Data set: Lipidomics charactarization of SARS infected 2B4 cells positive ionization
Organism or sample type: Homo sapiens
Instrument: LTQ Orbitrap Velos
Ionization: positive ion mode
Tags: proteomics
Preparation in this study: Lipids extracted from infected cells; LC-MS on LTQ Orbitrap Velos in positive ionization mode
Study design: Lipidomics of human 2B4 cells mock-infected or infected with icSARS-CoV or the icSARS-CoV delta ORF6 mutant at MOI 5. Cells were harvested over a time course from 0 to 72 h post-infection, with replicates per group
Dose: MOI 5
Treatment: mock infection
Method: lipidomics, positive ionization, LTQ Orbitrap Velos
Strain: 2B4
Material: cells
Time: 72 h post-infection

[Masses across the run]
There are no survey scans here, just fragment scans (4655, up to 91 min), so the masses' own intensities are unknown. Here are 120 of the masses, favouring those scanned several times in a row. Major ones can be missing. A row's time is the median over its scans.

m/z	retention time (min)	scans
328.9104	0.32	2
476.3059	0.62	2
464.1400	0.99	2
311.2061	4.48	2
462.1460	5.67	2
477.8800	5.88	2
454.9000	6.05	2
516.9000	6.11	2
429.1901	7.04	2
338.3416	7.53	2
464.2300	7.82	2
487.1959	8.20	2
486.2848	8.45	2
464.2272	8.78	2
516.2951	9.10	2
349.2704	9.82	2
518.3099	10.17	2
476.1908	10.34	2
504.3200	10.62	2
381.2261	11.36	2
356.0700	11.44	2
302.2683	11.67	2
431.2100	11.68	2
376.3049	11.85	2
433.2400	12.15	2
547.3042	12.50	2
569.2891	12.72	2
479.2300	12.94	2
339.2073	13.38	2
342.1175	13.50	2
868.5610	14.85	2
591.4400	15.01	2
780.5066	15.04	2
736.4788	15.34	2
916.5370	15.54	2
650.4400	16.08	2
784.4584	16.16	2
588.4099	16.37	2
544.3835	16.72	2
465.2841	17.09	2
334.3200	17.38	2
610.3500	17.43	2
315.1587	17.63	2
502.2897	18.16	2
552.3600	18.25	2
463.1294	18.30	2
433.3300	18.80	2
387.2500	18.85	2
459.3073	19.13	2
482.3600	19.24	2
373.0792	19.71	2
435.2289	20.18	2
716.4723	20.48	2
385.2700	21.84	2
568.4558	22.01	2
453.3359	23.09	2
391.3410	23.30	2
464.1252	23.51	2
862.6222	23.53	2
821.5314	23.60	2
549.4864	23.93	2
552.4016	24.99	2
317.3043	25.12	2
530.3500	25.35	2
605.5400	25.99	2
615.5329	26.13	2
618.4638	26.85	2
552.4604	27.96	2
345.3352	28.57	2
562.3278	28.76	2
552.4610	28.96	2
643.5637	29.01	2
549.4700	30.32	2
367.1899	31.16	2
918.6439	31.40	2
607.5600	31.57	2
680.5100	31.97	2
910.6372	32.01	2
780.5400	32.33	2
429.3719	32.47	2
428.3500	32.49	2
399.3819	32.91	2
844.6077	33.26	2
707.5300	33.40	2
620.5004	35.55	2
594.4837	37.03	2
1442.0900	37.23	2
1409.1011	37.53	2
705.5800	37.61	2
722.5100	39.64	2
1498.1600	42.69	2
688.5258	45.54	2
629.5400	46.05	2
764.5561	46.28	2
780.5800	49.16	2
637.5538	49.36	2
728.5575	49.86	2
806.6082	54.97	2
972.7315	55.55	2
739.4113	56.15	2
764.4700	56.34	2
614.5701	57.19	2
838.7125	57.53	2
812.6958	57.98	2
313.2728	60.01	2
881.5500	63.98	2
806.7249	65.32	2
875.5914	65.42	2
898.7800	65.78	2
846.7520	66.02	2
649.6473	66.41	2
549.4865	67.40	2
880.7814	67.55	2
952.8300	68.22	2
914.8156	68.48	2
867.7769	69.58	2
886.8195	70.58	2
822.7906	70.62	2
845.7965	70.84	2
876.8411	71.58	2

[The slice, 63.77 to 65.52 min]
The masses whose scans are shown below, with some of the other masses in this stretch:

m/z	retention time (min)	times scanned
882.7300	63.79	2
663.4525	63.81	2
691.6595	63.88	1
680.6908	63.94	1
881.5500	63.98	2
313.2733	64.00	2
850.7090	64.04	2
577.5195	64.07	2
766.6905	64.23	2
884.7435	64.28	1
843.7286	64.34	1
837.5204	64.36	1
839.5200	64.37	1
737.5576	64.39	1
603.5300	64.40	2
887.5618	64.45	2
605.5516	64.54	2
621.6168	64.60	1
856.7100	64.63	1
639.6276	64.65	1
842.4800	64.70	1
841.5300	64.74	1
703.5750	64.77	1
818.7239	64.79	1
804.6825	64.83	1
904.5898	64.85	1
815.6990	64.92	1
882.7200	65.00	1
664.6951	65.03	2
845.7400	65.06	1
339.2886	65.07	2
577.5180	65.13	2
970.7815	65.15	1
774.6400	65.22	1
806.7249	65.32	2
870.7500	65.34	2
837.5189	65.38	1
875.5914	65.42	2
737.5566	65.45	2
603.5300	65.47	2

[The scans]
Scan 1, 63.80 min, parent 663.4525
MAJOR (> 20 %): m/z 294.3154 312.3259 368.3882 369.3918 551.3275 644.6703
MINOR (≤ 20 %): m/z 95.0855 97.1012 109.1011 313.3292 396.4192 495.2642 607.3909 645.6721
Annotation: Likely formula C42H63O4P ([M+H]+, ion C42H64O4P+).

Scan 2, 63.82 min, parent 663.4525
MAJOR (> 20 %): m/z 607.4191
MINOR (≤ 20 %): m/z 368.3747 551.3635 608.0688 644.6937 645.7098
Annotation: Ion formula probably C42H64O4P+. A better scan would help confirm this.

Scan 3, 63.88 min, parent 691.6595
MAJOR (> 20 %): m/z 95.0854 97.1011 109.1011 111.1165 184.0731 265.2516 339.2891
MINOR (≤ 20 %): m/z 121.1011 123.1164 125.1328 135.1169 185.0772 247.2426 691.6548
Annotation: Low-mass fragments fit 135.1169 C10H15+, 125.1328 C9H17+, 123.1164 C9H15+, 121.1011 C9H13+, 111.1165 C8H15+, 109.1011 C8H13+, 97.1011 C7H13+, 95.0854 C7H11+. No formula scored well. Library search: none.

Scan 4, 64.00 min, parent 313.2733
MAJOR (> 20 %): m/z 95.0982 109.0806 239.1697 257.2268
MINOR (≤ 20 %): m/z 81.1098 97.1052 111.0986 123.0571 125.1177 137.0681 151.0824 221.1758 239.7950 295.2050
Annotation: Ion formula probably C19H37O3+. Some main peaks are unassigned, so the spectrum may be mixed.

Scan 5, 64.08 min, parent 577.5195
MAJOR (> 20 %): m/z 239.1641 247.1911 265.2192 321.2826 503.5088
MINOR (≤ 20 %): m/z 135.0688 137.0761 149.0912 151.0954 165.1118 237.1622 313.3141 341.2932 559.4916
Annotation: Ion formula probably C37H69O4+. A better scan would help confirm this.

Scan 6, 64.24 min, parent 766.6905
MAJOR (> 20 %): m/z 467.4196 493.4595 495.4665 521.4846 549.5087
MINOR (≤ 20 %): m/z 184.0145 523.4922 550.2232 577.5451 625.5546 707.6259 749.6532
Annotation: Ion formula C47H92NO6+; adduct and structure open. A better scan would help confirm this.

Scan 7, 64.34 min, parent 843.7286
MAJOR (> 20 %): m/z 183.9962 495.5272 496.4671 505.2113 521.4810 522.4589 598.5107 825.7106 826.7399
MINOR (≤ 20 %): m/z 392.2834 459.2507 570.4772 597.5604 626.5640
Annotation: Ion formula probably C53H96NO6+. What was isolated is the M+1 isotope of that ion.

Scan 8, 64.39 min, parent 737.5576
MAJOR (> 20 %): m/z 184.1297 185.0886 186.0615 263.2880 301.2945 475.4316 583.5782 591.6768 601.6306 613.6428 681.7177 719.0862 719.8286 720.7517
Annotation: Ion formula probably C42H78N2O6P+. A better scan would help confirm this. Some main peaks are unassigned, so the spectrum may be mixed.

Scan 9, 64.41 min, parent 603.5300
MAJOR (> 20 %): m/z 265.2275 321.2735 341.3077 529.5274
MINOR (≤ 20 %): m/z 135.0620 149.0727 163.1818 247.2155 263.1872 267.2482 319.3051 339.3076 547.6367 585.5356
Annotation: Ion formula C39H71O4+; adduct and structure open. A better scan would help confirm this. Some main peaks are unassigned, so the spectrum may be mixed.

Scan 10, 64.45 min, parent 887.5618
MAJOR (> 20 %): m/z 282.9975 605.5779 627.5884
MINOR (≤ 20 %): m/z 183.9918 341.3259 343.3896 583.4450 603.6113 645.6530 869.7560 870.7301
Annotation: Likely formula C45H85O13P ([M+Na]+, ion C45H85NaO13P+). Class: Glycerophospholipids. A better scan would help confirm this.
Annotated peaks: 627.5884: C39H79O5+

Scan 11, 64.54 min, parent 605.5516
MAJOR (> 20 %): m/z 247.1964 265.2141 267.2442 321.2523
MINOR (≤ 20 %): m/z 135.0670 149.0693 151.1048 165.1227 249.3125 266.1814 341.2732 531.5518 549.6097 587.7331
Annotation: Ion formula probably C39H73O4+. A better scan would help confirm this.

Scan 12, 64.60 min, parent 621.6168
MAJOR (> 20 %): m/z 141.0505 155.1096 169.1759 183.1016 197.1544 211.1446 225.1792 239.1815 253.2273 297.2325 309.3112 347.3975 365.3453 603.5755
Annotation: Ion formula probably C41H81O3+. A better scan would help confirm this. Some main peaks are unassigned, so the spectrum may be mixed.

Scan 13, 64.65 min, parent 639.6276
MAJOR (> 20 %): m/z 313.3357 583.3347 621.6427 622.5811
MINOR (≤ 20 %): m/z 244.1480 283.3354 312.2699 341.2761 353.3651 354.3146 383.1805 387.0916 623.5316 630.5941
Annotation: Ion formula probably C41H83O4+. A better scan would help confirm this. Some main peaks are unassigned, so the spectrum may be mixed.

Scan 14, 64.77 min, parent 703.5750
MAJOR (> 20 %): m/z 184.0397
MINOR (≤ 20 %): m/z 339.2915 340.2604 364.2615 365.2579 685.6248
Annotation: Tentative formulas, best first: C39H80N2O6P+, score 0.29. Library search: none.

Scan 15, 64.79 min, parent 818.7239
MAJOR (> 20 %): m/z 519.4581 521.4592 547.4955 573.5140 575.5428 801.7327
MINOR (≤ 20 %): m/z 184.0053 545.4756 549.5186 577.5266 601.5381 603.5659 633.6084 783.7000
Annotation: Ion formula probably C51H96NO6+.

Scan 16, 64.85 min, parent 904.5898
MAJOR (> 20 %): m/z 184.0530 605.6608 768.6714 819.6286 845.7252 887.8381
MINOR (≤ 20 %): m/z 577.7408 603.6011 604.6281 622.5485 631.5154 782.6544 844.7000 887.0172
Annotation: Ion formula probably C47H87NO13P+.

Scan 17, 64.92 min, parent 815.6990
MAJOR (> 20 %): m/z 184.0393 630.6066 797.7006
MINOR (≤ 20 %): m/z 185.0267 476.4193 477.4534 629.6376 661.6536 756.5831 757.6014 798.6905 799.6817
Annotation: Ion formula probably C47H96N2O6P+. A better scan would help confirm this.

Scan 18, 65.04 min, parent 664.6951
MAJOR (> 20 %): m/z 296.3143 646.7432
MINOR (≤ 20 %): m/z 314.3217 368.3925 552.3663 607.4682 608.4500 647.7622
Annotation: Ion formula C44H90NO2+; adduct and structure open. A better scan would help confirm this. Some main peaks are unassigned, so the spectrum may be mixed.

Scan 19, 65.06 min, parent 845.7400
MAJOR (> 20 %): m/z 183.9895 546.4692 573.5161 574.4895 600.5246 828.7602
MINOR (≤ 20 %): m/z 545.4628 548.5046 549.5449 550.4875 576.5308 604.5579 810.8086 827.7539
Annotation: Ion formula probably C53H98NO6+. What was isolated is the M+1 isotope of that ion.

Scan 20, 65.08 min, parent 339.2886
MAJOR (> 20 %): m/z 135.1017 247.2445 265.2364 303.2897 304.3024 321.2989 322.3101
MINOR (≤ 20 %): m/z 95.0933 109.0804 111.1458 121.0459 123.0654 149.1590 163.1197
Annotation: Ion formula probably C21H39O3+. Some main peaks are unassigned, so the spectrum may be mixed.

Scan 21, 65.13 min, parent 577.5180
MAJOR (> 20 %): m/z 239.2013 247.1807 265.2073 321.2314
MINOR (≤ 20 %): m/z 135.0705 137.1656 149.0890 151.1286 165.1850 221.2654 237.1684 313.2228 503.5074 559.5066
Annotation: Ion formula C37H69O4+; adduct and structure open. A better scan would help confirm this.

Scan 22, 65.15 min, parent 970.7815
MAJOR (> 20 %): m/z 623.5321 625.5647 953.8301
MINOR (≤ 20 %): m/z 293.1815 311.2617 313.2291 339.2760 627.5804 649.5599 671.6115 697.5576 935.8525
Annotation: Ion formula probably C63H104NO6+.
Annotated peaks: 649.5599: C47H71N+•; 671.6115: C48H79O+; 697.5576: C48H73O3+

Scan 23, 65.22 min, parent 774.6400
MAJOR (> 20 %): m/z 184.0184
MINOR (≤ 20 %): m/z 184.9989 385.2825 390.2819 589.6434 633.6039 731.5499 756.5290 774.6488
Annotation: Ion formula probably C44H89NO7P+. Some main peaks are unassigned, so the spectrum may be mixed.

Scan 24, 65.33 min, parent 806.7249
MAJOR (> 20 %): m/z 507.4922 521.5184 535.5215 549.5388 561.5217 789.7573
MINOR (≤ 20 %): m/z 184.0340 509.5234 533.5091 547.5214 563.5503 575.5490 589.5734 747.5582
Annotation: Ion formula probably C50H96NO6+. A better scan would help confirm this.

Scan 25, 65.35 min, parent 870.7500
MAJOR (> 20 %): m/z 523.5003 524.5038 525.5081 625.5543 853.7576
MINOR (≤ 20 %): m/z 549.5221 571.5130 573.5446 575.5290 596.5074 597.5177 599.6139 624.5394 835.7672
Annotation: Ion formula probably C55H100NO6+. A better scan would help confirm this.

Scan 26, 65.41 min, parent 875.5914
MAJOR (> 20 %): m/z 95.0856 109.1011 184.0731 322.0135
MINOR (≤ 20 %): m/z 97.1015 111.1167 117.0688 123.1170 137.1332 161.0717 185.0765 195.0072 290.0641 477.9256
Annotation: Low-mass fragments fit 137.1332 C10H17+, 123.1170 C9H15+, 111.1167 C8H15+, 109.1011 C8H13+, 97.1015 C7H13+, 95.0856 C7H11+. No formula scored well. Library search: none.

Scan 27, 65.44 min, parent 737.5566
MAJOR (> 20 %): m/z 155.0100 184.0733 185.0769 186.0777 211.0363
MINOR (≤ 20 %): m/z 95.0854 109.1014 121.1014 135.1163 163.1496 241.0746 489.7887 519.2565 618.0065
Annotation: Likely the lipid SM 37:5;O2 (C42H77N2O6P, [M+H]+).
Annotated peaks: 95.0854: C7H11+; 109.1014: C8H13+; 121.1014: C9H13+; 135.1163: C10H15+; 155.0100: C3H8O5P+; 184.0733: C5H15NO4P+; 211.0363: C6H12O6P+

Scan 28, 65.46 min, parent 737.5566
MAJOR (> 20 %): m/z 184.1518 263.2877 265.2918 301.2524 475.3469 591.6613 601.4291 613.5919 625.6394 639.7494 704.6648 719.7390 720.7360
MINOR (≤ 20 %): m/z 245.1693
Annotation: Ion formula probably C42H78N2O6P+. A better scan would help confirm this. Some main peaks are unassigned, so the spectrum may be mixed.

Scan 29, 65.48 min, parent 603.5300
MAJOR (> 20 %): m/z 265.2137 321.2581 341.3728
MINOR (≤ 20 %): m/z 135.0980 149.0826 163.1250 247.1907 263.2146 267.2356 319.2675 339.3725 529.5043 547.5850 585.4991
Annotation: Ion formula C39H71O4+; adduct and structure open. A better scan would help confirm this.

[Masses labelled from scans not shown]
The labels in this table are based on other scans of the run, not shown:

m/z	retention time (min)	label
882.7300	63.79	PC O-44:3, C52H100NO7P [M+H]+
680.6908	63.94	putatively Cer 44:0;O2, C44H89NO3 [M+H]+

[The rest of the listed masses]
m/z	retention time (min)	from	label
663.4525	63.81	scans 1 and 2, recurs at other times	probably C42H63O4P [M+H]+ (perhaps background, or a peak's tail)
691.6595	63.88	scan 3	unassigned
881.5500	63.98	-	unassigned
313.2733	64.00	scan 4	tentatively C19H37O3+ (the spectrum may be mixed)
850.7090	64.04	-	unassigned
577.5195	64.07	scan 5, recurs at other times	tentatively C37H69O4+ (perhaps background, or a peak's tail)
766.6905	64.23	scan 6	probably C47H92NO6+
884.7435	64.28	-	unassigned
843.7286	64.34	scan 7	perhaps an isotope peak of C53H96NO6+
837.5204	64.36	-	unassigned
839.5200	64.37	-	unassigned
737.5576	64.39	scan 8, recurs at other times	tentatively C42H78N2O6P+ (the spectrum may be mixed) (perhaps background, or a peak's tail)
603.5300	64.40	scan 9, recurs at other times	probably C39H71O4+ (the spectrum may be mixed) (perhaps background, or a peak's tail)
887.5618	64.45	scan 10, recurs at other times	probably C45H85O13P [M+Na]+ (perhaps background, or a peak's tail)
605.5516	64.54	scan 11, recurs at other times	tentatively C39H73O4+ (perhaps background, or a peak's tail)
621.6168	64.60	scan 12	tentatively C41H81O3+ (the spectrum may be mixed)
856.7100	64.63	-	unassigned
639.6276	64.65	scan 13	tentatively C41H83O4+ (the spectrum may be mixed)
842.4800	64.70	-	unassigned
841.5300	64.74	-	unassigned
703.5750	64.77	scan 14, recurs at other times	unassigned (perhaps background, or a peak's tail)
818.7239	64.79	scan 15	tentatively C51H96NO6+
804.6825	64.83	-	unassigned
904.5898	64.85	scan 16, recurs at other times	tentatively C47H87NO13P+ (perhaps background, or a peak's tail)
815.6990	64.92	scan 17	tentatively C47H96N2O6P+
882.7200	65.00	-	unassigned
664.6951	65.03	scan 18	probably C44H90NO2+ (the spectrum may be mixed)
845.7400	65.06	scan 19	perhaps an isotope peak of C53H98NO6+
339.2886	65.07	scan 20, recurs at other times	tentatively C21H39O3+ (the spectrum may be mixed) (perhaps background, or a peak's tail)
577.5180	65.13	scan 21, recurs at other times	probably C37H69O4+ (perhaps background, or a peak's tail)
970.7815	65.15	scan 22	tentatively C63H104NO6+
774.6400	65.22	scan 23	tentatively C44H89NO7P+ (the spectrum may be mixed)
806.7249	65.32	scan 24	tentatively C50H96NO6+
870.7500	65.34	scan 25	tentatively C55H100NO6+
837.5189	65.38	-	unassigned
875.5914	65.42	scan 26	unassigned
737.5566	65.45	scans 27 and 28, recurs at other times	likely SM 37:5;O2, C42H77N2O6P [M+H]+ (perhaps background, or a peak's tail)
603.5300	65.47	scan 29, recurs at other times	probably C39H71O4+ (perhaps background, or a peak's tail)